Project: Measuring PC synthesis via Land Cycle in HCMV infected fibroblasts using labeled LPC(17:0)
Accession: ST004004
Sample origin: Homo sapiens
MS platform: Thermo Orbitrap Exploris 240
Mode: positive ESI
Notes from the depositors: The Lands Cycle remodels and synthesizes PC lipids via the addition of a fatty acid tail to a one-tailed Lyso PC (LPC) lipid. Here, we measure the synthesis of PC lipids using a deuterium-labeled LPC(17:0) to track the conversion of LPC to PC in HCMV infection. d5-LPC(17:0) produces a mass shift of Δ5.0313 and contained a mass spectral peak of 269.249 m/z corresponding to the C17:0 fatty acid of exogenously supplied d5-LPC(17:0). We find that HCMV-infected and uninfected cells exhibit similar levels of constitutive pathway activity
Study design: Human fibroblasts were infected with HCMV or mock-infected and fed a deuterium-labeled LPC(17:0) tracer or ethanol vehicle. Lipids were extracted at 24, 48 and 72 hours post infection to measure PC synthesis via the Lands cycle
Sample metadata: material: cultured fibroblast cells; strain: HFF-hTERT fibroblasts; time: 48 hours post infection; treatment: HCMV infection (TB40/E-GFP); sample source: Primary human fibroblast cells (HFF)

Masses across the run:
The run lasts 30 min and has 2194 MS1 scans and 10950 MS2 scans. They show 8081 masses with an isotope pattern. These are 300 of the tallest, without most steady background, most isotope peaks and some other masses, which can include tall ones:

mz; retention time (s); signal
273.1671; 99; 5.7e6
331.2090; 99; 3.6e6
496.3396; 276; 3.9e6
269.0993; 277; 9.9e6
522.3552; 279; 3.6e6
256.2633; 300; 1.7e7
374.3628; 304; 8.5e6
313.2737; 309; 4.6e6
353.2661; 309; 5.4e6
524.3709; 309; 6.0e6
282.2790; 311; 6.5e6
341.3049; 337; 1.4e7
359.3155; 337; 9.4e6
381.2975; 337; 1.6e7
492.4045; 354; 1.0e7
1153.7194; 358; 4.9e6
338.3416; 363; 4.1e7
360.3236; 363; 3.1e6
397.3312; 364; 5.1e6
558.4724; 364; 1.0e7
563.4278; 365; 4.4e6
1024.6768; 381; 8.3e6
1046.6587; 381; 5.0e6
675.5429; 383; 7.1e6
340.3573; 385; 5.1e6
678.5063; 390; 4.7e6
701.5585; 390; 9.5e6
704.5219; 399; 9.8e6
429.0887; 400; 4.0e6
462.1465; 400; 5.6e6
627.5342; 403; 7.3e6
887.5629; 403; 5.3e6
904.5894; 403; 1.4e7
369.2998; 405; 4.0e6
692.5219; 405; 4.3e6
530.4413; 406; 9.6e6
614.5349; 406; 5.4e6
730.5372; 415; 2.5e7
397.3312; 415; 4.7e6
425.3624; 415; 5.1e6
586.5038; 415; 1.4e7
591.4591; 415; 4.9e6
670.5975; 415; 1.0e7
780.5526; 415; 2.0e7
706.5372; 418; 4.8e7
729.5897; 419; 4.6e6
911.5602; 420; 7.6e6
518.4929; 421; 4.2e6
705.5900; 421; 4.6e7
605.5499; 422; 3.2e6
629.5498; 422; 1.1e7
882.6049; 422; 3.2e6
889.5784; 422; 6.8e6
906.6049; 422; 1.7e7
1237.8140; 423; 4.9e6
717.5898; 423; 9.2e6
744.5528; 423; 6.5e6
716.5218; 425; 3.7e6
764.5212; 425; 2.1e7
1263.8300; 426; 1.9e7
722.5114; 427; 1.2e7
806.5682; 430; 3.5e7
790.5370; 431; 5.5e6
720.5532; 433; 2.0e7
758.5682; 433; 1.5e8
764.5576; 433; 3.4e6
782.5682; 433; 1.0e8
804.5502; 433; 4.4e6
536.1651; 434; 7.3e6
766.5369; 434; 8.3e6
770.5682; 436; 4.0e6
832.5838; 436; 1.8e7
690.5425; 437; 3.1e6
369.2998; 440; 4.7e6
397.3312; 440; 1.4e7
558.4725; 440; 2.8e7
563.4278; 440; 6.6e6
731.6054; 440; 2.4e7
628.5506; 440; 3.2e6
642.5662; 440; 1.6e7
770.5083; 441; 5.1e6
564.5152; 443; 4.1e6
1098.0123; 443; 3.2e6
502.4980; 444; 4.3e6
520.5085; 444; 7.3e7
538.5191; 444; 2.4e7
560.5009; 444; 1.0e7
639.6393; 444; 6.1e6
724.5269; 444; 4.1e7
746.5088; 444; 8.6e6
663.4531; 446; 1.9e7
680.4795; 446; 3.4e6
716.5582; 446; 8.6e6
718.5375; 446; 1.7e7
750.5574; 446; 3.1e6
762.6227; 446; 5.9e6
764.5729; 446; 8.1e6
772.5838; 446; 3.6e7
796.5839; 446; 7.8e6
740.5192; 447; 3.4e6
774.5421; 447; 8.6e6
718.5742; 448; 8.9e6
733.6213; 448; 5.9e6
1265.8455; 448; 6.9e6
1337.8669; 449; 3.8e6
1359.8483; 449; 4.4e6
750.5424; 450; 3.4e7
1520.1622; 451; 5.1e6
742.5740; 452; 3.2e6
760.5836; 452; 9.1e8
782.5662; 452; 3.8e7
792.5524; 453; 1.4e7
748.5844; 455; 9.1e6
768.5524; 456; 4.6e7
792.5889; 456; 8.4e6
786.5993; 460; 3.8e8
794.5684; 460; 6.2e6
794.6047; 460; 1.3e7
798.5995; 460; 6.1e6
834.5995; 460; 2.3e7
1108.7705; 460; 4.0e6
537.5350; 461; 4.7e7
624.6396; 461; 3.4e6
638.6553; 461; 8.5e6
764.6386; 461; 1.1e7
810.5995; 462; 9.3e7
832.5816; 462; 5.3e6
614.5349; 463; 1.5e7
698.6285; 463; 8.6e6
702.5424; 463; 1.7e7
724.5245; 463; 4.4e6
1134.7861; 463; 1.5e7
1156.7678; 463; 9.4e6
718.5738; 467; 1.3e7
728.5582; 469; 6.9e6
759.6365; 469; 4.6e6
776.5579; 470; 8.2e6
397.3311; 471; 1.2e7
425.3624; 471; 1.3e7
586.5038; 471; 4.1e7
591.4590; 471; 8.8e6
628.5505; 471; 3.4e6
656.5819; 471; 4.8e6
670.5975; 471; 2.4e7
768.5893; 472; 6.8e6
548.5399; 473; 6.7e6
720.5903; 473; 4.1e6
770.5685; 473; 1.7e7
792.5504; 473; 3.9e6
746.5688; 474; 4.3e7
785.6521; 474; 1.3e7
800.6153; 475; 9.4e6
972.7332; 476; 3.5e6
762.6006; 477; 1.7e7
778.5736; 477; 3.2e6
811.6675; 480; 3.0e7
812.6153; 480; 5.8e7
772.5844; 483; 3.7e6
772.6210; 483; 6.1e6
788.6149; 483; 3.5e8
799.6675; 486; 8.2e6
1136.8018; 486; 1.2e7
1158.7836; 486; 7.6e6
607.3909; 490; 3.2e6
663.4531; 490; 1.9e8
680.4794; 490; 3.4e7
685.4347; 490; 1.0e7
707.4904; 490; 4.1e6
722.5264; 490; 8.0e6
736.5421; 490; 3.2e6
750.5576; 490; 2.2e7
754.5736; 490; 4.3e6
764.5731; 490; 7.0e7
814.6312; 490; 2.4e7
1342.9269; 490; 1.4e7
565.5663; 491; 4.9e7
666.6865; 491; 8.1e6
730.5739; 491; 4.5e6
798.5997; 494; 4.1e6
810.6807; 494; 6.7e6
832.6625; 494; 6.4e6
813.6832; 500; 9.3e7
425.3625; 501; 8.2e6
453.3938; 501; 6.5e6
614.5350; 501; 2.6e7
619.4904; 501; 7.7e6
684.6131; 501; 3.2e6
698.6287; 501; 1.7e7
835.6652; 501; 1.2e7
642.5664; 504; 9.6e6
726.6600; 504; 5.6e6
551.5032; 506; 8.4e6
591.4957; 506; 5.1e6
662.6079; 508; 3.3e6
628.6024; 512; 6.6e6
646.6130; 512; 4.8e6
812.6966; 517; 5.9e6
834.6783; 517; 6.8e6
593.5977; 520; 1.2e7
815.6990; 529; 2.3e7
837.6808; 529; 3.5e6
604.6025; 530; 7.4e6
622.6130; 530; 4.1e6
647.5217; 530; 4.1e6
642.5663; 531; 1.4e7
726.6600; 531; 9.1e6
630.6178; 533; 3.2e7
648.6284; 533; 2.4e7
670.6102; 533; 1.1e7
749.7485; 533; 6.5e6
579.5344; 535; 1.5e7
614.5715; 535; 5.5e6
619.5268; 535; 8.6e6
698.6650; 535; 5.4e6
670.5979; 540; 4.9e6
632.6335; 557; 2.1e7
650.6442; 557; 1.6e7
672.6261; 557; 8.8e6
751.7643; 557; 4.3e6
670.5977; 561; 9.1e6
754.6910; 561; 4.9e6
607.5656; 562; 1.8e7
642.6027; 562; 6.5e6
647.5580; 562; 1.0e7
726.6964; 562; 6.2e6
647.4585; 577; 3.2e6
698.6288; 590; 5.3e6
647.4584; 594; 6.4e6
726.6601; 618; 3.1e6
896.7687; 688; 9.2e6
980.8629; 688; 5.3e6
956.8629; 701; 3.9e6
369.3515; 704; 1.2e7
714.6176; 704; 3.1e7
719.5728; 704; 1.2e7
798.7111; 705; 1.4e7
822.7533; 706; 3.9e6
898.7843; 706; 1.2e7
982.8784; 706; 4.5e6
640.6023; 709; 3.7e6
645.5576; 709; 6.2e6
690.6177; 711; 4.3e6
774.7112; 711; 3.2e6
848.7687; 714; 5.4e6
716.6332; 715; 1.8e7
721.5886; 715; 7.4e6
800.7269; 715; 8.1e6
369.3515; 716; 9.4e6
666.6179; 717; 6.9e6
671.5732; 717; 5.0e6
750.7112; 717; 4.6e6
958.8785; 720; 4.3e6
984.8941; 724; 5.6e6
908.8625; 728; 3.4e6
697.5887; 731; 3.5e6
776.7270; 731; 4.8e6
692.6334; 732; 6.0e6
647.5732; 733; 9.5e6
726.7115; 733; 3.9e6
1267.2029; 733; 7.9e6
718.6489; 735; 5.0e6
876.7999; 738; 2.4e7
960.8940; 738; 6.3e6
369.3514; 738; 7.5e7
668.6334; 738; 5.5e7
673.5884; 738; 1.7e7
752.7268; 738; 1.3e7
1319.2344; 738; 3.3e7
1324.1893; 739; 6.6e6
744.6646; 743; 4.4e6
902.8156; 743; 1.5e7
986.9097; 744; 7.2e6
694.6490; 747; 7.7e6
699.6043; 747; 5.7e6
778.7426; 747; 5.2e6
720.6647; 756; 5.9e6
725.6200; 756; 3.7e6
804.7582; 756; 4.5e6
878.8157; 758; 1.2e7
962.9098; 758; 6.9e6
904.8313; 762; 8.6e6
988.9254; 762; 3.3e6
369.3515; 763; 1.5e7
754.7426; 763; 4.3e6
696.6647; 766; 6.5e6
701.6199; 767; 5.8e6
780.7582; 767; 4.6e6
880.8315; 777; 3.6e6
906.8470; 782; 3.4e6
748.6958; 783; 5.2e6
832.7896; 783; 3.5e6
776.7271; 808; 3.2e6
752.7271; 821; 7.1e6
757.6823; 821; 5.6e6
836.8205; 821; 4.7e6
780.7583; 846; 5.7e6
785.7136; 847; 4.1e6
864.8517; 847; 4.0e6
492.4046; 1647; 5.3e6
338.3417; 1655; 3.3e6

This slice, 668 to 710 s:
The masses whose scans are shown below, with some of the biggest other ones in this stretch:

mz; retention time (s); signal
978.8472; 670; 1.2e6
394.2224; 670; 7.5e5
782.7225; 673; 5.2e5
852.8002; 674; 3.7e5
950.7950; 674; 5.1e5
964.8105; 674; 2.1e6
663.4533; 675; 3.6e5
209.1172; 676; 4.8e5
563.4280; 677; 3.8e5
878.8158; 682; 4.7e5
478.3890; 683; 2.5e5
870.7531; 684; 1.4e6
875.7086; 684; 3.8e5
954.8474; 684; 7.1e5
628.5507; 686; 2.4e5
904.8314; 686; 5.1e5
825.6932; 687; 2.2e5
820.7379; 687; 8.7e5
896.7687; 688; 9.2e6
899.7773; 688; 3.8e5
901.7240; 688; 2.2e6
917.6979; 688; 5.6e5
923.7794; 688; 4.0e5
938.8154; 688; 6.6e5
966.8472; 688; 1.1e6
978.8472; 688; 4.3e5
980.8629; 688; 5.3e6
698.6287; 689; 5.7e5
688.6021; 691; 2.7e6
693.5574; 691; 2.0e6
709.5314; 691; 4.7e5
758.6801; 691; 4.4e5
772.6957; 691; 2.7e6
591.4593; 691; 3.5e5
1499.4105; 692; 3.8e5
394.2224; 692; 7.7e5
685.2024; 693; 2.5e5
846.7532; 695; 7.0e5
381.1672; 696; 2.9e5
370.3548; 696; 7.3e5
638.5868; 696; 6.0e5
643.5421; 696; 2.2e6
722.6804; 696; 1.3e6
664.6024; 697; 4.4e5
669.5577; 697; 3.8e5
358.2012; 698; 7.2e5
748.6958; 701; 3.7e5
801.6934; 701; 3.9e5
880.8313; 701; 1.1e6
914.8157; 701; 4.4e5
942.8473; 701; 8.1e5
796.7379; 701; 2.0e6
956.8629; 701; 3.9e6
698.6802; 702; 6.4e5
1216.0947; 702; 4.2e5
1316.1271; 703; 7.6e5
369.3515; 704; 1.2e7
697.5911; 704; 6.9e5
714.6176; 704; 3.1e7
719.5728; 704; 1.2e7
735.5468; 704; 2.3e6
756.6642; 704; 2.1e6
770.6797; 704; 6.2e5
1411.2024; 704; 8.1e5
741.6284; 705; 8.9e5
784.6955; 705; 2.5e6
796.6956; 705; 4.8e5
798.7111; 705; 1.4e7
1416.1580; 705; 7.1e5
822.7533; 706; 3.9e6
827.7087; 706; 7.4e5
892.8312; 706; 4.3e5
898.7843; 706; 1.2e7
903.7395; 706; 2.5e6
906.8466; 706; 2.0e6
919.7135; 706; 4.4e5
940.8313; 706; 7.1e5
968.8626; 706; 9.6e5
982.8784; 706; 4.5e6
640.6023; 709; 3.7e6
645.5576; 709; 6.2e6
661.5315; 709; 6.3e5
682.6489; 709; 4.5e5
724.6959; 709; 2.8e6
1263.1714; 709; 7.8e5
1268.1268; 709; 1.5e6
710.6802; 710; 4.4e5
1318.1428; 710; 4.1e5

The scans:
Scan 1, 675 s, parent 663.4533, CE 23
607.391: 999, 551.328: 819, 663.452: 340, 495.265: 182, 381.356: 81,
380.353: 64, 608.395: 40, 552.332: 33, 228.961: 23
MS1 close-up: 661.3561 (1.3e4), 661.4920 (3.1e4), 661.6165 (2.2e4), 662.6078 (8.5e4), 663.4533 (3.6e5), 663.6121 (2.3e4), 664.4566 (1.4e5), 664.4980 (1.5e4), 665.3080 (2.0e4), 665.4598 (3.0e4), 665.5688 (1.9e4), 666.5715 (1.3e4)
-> Likely Tris(2,4-di-tert-butylphenyl)phosphate, CC(C)(C)c1ccc(OP(=O)(Oc2ccc(C(C)(C)C)cc2C(C)(C)C)Oc2ccc(C(C)(C)C)cc2C(C)(C)C)c(C(C)(C)C)c1 (C42H63O4P, [M+H]+). (p = 0.78). Class: Organic phosphoric acids and derivatives.
Fragment ions: 663.452: C42H64O4P+ precursor | 607.391: C38H56O4P+ (C4H8 lost) | 551.328: C34H48O4P+ | 495.265: C30H40O4P+
Candidates for C42H63O4P [M+H]+, with the chance of each: 0.78 Tris(2,4-di-tert-butylphenyl)phosphate, CC(C)(C)c1ccc(OP(=O)(Oc2ccc(C(C)(C)C)cc2C(C)(C)C)Oc2ccc(C(C)(C)C)cc2C(C)(C)C)c(C(C)(C)C)c1 | 0.22 not listed

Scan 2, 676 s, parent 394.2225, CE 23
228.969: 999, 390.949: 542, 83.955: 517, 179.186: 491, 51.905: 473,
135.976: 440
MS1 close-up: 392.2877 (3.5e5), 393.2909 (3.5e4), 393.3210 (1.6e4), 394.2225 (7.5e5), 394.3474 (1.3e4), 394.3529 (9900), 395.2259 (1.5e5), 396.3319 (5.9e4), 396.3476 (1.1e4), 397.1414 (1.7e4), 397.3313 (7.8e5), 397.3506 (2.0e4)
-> Ion formula probably C21H32NO6+. This scan alone may not settle the call.

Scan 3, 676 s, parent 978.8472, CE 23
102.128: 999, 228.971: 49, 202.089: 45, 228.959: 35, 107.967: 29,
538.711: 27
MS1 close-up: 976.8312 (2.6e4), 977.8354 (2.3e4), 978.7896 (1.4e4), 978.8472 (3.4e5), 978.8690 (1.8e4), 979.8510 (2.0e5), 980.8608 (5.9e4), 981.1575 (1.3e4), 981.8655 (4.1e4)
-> Ion formula probably C63H112NO6+. (p = 0.57).
Fragment ions: 102.128: C6H16N+

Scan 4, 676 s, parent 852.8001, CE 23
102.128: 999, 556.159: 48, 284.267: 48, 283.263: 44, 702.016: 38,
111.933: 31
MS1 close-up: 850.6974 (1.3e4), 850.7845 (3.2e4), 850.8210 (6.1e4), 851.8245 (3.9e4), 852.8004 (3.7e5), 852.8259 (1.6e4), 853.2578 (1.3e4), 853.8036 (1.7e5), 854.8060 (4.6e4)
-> Ion formula probably C53H106NO6+. (p = 0.83).
Fragment ions: 283.263: C18H35O2+

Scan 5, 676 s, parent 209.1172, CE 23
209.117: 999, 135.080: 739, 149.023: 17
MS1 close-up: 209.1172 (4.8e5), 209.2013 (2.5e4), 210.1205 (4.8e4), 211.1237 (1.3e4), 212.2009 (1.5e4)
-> C12H17O3+; most likely C12H16O3 as [M+H]+. No structure assigned. (p = 0.84).
Fragment ions: 209.117: C12H17O3+ precursor | 135.080: C9H11O+ (C3H6O2 lost)

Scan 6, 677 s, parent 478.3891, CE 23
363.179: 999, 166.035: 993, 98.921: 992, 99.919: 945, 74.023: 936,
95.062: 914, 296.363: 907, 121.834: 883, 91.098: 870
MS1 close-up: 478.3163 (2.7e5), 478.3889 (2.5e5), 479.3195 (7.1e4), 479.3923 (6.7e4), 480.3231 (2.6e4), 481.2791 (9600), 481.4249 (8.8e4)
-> Ion formula probably C29H52NO4+. This scan alone may not settle the call. Much of the strong signal is not assigned to this ion. The spectrum may be mixed.

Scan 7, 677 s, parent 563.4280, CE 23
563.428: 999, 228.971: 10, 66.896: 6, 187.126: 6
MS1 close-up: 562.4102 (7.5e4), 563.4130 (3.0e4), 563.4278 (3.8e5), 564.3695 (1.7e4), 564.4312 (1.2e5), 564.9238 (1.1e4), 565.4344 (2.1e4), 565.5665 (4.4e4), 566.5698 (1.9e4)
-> Ion formula probably C32H60NaO6+. This scan alone may not settle the call.

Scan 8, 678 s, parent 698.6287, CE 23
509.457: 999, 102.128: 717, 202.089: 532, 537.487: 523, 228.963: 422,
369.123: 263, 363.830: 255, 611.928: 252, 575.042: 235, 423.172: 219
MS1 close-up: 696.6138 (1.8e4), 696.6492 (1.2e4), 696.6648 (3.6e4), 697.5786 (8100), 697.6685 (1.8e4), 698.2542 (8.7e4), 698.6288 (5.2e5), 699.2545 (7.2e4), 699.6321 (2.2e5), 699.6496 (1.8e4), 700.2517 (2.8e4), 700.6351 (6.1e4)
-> Composition C42H84NO6+; not identified further. (p = 0.98). Class: Glycerolipids. This scan alone may not settle the call.
Fragment ions: 537.487: C34H65O4+ | 509.457: C32H61O4+

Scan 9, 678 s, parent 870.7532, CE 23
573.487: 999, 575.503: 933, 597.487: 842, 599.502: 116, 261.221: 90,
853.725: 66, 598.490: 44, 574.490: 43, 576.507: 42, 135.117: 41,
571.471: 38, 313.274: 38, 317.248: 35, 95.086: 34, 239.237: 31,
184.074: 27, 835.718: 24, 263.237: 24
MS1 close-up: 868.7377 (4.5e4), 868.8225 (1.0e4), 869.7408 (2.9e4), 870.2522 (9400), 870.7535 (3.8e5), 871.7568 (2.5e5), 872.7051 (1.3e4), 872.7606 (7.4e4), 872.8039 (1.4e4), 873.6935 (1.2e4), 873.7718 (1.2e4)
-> Lipid: TG 52:5 (C55H96O6, [M+NH4]+).
Fragment ions: 853.725: C55H97O6+ (NH3 lost) | 599.502: C39H67O4+ | 597.487: C39H65O4+ | 575.503: C37H67O4+ | 573.487: C37H65O4+ | 261.221: C18H29O+ | 135.117: C10H15+

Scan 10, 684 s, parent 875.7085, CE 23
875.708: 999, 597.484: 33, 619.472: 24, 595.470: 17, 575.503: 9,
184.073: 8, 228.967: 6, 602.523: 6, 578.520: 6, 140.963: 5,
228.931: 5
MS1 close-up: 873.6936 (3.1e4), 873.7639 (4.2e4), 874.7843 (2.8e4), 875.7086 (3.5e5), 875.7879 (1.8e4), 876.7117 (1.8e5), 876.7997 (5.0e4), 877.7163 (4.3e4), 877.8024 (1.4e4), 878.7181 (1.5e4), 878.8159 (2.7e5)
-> Comes out with scan 9, and the two masses fit one molecule, C55H96O6, as [M+NH4]+ there and [M+Na]+ here. The ion is then C55H96NaO6+.
Fragment ions: 875.708: C55H96NaO6+ precursor | 597.484: C37H66NaO4+ | 595.470: C37H64NaO4+ | 575.503: C37H67O4+

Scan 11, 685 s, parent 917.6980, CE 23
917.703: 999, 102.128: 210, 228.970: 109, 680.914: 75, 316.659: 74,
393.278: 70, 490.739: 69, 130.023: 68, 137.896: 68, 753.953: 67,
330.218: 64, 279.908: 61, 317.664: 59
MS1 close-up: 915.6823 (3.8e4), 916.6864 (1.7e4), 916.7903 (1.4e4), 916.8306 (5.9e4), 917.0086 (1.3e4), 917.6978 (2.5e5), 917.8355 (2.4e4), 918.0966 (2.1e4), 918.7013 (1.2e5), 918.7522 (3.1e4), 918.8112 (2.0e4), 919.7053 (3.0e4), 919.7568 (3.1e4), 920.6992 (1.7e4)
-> Composition C57H98KO6+; not identified further. Another ion of the same compound would help confirm this.

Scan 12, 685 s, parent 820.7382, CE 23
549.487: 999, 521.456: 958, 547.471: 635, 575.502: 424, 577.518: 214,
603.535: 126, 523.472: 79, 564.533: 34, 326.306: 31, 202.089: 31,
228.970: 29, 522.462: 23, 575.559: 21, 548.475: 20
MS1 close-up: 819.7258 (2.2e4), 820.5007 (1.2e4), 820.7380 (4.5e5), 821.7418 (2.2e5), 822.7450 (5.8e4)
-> triacylglycerol; TG 48:2; C51H94O6; [M+NH4]+.
Fragment ions: 603.535: C39H71O4+ | 577.518: C37H69O4+ | 575.502: C37H67O4+ | 549.487: C35H65O4+ | 547.471: C35H63O4+ | 523.472: C33H63O4+ | 521.456: C33H61O4+

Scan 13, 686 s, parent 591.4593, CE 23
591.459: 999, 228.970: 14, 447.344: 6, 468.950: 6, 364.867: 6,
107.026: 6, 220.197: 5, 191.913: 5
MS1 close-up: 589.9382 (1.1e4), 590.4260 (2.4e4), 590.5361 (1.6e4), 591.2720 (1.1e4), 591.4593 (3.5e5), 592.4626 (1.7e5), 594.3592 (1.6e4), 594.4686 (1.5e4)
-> Composition C34H64NaO6+; not identified further. Another ion of the same compound would help confirm this.

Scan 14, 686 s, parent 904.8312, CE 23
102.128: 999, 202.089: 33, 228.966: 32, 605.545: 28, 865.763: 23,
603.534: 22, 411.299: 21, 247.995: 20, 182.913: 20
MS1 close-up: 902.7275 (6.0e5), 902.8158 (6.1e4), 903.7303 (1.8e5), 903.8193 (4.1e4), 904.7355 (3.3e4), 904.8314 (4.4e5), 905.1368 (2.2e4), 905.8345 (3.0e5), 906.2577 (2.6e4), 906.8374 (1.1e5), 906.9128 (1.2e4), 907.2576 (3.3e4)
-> Ion formula probably C57H110NO6+. (p = 0.71)

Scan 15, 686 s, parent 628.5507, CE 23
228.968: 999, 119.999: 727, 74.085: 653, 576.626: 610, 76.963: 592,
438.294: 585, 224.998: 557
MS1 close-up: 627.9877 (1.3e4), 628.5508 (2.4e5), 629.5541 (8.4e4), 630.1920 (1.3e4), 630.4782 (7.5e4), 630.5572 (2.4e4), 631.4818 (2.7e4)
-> Ion formula probably C37H74NO6+. This scan alone may not settle the call. Much of the strong signal is not assigned to this ion.

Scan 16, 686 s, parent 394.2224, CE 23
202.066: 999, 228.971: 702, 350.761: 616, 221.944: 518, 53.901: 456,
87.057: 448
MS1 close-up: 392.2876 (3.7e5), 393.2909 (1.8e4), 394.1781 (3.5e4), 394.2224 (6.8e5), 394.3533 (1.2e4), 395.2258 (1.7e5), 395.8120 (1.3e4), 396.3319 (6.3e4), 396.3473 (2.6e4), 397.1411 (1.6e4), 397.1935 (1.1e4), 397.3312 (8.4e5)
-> Ion formula probably C21H32NO6+. This scan alone may not settle the call.

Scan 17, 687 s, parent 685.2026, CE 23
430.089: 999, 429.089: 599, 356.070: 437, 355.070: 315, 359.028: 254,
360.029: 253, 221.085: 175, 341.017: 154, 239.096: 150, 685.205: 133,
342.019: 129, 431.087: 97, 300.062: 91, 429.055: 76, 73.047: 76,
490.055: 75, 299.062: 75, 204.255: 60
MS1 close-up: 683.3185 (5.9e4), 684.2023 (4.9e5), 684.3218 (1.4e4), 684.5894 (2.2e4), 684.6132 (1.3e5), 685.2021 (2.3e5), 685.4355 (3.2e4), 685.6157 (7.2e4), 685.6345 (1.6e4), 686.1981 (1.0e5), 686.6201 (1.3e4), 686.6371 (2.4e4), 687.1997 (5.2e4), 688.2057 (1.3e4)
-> Likely siloxane background ion. (p = 0.95) The spectrum may be mixed.

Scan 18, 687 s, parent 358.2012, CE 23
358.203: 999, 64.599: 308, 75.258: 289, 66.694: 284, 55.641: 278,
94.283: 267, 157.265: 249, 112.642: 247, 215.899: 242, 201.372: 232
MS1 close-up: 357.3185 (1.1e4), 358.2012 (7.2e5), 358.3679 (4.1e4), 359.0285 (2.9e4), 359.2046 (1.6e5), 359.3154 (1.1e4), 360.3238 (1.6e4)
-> Ion formula probably C21H28NO4+. This scan alone may not settle the call.

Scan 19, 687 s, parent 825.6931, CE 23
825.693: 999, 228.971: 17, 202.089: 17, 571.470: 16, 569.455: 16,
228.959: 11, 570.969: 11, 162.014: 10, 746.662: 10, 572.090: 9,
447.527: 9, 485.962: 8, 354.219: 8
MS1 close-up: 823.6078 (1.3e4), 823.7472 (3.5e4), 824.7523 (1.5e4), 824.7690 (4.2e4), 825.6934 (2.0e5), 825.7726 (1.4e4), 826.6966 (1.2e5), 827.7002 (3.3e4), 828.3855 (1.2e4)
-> Appears at about the same time as scan 12, and together they fit one molecule, C51H94O6, as [M+NH4]+ there and [M+Na]+ here. So this ion is probably C51H94NaO6+.

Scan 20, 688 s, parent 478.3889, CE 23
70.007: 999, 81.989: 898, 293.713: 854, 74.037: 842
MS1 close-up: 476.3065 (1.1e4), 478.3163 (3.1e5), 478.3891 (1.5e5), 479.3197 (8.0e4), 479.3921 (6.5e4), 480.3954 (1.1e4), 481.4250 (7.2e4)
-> Ion formula probably C29H52NO4+. Much of the strong signal is not assigned to this ion. The spectrum may be mixed.

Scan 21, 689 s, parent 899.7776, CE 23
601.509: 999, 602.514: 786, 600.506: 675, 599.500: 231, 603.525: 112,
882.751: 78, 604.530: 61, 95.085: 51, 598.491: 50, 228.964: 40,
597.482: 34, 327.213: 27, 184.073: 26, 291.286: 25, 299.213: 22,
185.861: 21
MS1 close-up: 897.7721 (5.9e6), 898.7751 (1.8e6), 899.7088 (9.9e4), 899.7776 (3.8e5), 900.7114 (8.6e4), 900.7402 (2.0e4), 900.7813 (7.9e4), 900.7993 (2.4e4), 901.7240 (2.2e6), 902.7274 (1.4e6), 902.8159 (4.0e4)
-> Ion formula probably C56H103N2O6+. Another ion of the same compound would help confirm this. (p = 0.77).
Fragment ions: 604.530: C38H70NO4+ | 602.514: C38H68NO4+ | 599.500: C34H67N2O6+ | 95.085: C7H11+

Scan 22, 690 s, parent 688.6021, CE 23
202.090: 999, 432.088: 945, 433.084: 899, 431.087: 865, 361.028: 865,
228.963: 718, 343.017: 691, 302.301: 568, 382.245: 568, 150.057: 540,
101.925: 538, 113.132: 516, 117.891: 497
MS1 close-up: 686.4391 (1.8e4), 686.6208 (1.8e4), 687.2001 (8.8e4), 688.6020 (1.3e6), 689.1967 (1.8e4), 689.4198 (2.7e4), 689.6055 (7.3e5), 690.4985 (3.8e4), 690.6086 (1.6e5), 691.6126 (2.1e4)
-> Ion formula probably C47H78NO2+. Another ion of the same compound would help confirm this. Much of the strong signal is not assigned to this ion.

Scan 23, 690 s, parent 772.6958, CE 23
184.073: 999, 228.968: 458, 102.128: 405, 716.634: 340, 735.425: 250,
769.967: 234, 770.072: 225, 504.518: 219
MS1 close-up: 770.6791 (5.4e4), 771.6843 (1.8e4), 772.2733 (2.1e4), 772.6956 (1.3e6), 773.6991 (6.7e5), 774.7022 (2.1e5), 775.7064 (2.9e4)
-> Mass differences fit C4H8 to 716.634. Formula: undetermined. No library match.

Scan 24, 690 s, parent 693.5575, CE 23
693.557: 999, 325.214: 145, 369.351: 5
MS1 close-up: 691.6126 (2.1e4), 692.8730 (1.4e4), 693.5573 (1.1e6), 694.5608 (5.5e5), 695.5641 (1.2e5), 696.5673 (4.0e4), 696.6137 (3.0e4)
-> Elutes with scan 22, and the two masses fit one molecule, C47H74O2, as [M+NH4]+ there and [M+Na]+ here. Tentatively the lipid CE 20:5 (C47H74O2, [M+Na]+). (p = 0.69).
Fragment ions: 693.557: C47H74NaO2+ precursor | 325.214: C20H30NaO2+

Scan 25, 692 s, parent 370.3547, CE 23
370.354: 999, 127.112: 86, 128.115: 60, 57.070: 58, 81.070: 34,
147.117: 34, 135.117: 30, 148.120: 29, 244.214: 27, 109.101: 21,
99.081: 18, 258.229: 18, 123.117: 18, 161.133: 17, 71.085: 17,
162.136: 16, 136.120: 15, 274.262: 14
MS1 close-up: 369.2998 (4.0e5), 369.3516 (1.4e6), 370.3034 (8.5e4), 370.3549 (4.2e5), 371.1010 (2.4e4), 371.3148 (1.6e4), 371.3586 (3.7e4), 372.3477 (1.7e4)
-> Ion formula probably C27H45+. The selected precursor is its M+1 isotope peak.

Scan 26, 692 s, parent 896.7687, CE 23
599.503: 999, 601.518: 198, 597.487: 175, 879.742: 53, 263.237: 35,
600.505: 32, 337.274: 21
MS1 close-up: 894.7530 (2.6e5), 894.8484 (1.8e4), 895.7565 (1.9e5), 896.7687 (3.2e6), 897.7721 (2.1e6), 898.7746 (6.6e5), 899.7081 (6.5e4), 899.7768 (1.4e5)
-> Elutes with scan 11, and together they fit one molecule, C57H98O6, as [M+K]+ there and [M+NH4]+ here. Lipid: TG 54:6 (C57H98O6, [M+NH4]+).
Fragment ions: 879.742: C57H99O6+ (NH3 lost) | 601.518: C39H69O4+ | 599.503: C39H67O4+ | 597.487: C39H65O4+

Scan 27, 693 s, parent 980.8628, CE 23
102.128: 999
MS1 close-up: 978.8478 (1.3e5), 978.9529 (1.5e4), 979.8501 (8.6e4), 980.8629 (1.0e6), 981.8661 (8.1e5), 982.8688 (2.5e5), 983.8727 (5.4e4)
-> Ion formula probably C63H114NO6+. (p = 0.54)

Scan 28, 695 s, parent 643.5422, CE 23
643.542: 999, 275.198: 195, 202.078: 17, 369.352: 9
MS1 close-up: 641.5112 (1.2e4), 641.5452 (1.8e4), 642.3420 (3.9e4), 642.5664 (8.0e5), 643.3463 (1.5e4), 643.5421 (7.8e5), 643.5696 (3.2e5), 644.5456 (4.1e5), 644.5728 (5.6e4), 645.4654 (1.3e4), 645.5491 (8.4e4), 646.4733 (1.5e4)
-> Probably CE 16:2, C43H72O2, as [M+Na]+. This scan alone may not settle the call. (p = 0.73).
Fragment ions: 643.542: C43H72NaO2+ precursor | 369.352: C27H45+ | 275.198: C16H28NaO2+

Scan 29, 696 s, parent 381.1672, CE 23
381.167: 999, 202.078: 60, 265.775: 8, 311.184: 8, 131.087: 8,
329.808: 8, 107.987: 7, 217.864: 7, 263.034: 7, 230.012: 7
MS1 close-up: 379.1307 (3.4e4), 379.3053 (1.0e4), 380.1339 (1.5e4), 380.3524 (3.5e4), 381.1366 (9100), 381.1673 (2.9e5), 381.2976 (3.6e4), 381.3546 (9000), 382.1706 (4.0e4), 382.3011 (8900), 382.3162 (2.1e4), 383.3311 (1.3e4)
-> Ion formula probably C21H26NaO5+. Another ion of the same compound would help confirm this. (p = 0.80).
Fragment ions: 381.167: C21H26NaO5+ precursor | 202.078: C16H10+•

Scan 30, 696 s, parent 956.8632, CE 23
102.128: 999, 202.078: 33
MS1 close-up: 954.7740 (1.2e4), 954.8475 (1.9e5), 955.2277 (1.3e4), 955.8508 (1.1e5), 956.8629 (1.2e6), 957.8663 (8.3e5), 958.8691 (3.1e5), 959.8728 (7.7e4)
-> Ion formula probably C61H114NO6+. (p = 0.87) Class: Glycerolipids.

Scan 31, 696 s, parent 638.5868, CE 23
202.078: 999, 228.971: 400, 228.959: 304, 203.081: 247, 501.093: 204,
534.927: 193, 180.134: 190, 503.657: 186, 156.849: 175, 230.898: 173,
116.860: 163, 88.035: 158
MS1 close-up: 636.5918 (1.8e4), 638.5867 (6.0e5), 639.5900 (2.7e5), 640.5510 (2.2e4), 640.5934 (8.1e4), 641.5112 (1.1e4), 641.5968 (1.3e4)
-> Elutes with scan 28, and the two masses fit one molecule, C43H72O2, as [M+Na]+ there and [M+NH4]+ here. That would make the ion C43H76NO2+.

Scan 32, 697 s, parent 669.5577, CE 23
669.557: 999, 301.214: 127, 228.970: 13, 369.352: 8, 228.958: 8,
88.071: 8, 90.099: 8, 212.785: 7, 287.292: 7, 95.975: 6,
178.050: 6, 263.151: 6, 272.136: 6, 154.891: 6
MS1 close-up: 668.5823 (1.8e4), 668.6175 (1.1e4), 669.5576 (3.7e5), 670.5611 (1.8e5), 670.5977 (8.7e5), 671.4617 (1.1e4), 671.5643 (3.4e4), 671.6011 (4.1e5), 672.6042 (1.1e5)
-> Tentatively the lipid CE 18:3 (C45H74O2, [M+Na]+). This scan alone may not settle the call. (p = 0.51).
Fragment ions: 669.557: C45H74NaO2+ precursor | 369.352: C27H45+ | 301.214: C18H30NaO2+

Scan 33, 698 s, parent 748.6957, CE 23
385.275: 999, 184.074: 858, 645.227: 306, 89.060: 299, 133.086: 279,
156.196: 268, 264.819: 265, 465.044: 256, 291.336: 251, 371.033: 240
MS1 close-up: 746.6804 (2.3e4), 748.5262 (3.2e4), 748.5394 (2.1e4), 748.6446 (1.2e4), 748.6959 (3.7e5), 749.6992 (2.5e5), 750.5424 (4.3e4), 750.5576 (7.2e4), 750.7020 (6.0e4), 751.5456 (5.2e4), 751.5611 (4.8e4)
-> Formula: undetermined. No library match.

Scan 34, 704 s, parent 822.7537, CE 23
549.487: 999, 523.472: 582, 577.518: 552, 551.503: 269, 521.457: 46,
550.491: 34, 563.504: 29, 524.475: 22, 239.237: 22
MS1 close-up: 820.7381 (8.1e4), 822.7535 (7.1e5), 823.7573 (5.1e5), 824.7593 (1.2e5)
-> Level 3: TG 48:1 | C51H96O6 | [M+NH4]+. Sum composition; the individual chains are not resolved.
Fragment ions: 577.518: C37H69O4+ | 551.503: C35H67O4+ | 549.487: C35H65O4+ | 523.472: C33H63O4+ | 521.457: C33H61O4+

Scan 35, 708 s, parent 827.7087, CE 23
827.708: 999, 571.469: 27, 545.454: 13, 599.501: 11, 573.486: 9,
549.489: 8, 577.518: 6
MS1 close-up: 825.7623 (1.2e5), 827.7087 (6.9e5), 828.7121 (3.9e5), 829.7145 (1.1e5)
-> Comes out with scan 34, and together they fit one molecule, C51H96O6, as [M+NH4]+ there and [M+Na]+ here. That would make the ion C51H96NaO6+.
Fragment ions: 827.708: C51H96NaO6+ precursor | 599.501: C37H68NaO4+ | 577.518: C37H69O4+ | 571.469: C35H64NaO4+ | 549.489: C35H65O4+ | 545.454: C33H62NaO4+

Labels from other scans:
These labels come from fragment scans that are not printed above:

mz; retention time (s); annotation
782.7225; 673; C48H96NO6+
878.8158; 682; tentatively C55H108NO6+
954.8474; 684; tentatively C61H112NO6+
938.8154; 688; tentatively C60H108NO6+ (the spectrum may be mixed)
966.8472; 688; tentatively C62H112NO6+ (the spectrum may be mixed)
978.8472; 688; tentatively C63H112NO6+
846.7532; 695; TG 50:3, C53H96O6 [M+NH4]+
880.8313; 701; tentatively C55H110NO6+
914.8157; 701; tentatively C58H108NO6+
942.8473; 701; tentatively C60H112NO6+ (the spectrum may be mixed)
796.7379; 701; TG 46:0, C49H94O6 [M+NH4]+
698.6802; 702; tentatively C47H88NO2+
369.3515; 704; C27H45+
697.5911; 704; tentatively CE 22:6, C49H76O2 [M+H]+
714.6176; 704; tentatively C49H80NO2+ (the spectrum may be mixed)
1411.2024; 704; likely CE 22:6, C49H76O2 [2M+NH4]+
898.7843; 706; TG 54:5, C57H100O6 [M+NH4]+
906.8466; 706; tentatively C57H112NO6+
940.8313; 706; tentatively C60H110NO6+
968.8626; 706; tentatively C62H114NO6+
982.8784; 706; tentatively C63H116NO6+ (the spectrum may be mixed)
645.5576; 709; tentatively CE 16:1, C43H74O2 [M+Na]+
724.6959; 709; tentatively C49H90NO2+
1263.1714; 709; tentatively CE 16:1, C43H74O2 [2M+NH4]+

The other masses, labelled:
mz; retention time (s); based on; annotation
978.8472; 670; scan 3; tentatively C63H112NO6+
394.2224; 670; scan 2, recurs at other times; tentatively C21H32NO6+ (perhaps background, or a peak's tail)
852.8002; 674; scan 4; tentatively C53H106NO6+
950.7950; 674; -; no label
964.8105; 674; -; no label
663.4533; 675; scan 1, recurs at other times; likely Tris(2,4-di-tert-butylphenyl)phosphate, C42H63O4P [M+H]+, usually a lab contaminant (perhaps background, or a peak's tail)
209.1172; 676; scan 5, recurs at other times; probably C12H16O3 [M+H]+ (perhaps background, or a peak's tail)
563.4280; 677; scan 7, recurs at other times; tentatively C32H60NaO6+ (perhaps background, or a peak's tail)
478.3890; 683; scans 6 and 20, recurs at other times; tentatively C29H52NO4+ (the spectrum may be mixed) (perhaps background, or a peak's tail)
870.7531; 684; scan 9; TG 52:5, C55H96O6 [M+NH4]+
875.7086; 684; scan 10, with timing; probably [M+Na]+ of the molecule that gives 870.7531 (TG 52:5)
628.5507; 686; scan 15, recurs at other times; tentatively C37H74NO6+ (the spectrum may be mixed) (perhaps background, or a peak's tail)
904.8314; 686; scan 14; tentatively C57H110NO6+
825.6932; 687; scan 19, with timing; probably [M+Na]+ of the molecule that gives 820.7379 (TG 48:2)
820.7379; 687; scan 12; TG 48:2, C51H94O6 [M+NH4]+
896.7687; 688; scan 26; TG 54:6, C57H98O6 [M+NH4]+
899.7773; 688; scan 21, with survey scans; probably an isotope peak of 896.7687, and not the ion that its scan alone suggests
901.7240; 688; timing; probably [M+Na]+ of the molecule that gives 896.7687 (TG 54:6)
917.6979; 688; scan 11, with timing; probably [M+K]+ of the molecule that gives 896.7687 (TG 54:6)
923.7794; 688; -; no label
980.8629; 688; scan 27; tentatively C63H114NO6+
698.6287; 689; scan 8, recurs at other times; probably C42H84NO6+ (perhaps background, or a peak's tail)
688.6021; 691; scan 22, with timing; probably [M+NH4]+ of the molecule that gives 693.5574 (tentatively CE 20:5)
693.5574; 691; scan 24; tentatively CE 20:5, C47H74O2 [M+Na]+
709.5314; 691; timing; probably [M+K]+ of the molecule that gives 693.5574 (tentatively CE 20:5)
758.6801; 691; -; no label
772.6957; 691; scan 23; no label
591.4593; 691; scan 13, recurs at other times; probably C34H64NaO6+ (perhaps background, or a peak's tail)
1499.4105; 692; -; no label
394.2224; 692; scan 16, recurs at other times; tentatively C21H32NO6+ (perhaps background, or a peak's tail)
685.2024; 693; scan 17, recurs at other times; probably a siloxane background ion (perhaps background, or a peak's tail)
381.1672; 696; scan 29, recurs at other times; tentatively C21H26NaO5+ (perhaps background, or a peak's tail)
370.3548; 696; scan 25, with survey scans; probably an isotope peak of 369.3515
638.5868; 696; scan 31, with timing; probably [M+NH4]+ of the molecule that gives 643.5421 (likely CE 16:2)
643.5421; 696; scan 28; likely CE 16:2, C43H72O2 [M+Na]+
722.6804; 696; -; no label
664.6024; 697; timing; probably [M+NH4]+ of the molecule that gives 669.5577 (tentatively CE 18:3)
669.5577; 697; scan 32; tentatively CE 18:3, C45H74O2 [M+Na]+
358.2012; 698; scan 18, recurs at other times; tentatively C21H28NO4+ (perhaps background, or a peak's tail)
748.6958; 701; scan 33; no label
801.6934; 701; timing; probably [M+Na]+ of the molecule that gives 796.7379 (TG 46:0)
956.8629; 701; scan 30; tentatively C61H114NO6+
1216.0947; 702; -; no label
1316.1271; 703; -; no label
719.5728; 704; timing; probably [M+Na]+ of the molecule that gives 697.5911 (tentatively CE 22:6)
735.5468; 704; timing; probably [M+K]+ of the molecule that gives 697.5911 (tentatively CE 22:6)
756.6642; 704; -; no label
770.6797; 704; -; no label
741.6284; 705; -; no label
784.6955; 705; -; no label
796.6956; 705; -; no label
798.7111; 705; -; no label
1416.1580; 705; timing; probably [2M+Na]+ of the molecule that gives 1411.2024 (likely CE 22:6)
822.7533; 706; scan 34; TG 48:1, C51H96O6 [M+NH4]+
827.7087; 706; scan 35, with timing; probably [M+Na]+ of the molecule that gives 822.7533 (TG 48:1)
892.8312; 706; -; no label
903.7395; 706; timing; probably [M+Na]+ of the molecule that gives 898.7843 (TG 54:5)
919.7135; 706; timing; probably [M+K]+ of the molecule that gives 898.7843 (TG 54:5)
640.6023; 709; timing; probably [M+NH4]+ of the molecule that gives 645.5576 (tentatively CE 16:1)
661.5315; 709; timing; probably [M+K]+ of the molecule that gives 645.5576 (tentatively CE 16:1)
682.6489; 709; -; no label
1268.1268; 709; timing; probably [2M+Na]+ of the molecule that gives 645.5576 (tentatively CE 16:1)
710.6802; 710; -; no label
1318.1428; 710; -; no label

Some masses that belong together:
- At 684 s, 2 masses probably come from one molecule, TG 52:5 (C55H96O6): 870.7531 [M+NH4]+ and 875.7086 [M+Na]+.
- At 687 s, 2 masses probably come from one molecule, TG 48:2 (C51H94O6): 820.7379 [M+NH4]+ and 825.6932 [M+Na]+.
- At 688 s, 3 masses probably come from one molecule, TG 54:6 (C57H98O6): 896.7687 [M+NH4]+, 901.7240 [M+Na]+ and 917.6979 [M+K]+.
- At 691 s, 3 masses probably come from one molecule, tentatively CE 20:5 (C47H74O2): 693.5574 [M+Na]+, 688.6021 [M+NH4]+ and 709.5314 [M+K]+.
- At 696 s, 2 masses probably come from one molecule, likely CE 16:2 (C43H72O2): 643.5421 [M+Na]+ and 638.5868 [M+NH4]+.
- At 697 s, 2 masses probably come from one molecule, tentatively CE 18:3 (C45H74O2): 669.5577 [M+Na]+ and 664.6024 [M+NH4]+.
- At 701 s, 2 masses probably come from one molecule, TG 46:0 (C49H94O6): 796.7379 [M+NH4]+ and 801.6934 [M+Na]+.
- At 704 s, 2 masses probably come from one molecule, likely CE 22:6 (C49H76O2): 1411.2024 [2M+NH4]+ and 1416.1580 [2M+Na]+.
- At 704 s, 3 masses probably come from one molecule, tentatively CE 22:6 (C49H76O2): 697.5911 [M+H]+, 719.5728 [M+Na]+ and 735.5468 [M+K]+.
- At 706 s, 2 masses probably come from one molecule, TG 48:1 (C51H96O6): 822.7533 [M+NH4]+ and 827.7087 [M+Na]+.
- At 706 s, 3 masses probably come from one molecule, TG 54:5 (C57H100O6): 898.7843 [M+NH4]+, 903.7395 [M+Na]+ and 919.7135 [M+K]+.
- At 709 s, 4 masses probably come from one molecule, tentatively CE 16:1 (C43H74O2): 645.5576 [M+Na]+, 640.6023 [M+NH4]+, 661.5315 [M+K]+ and 1268.1268 [2M+Na]+.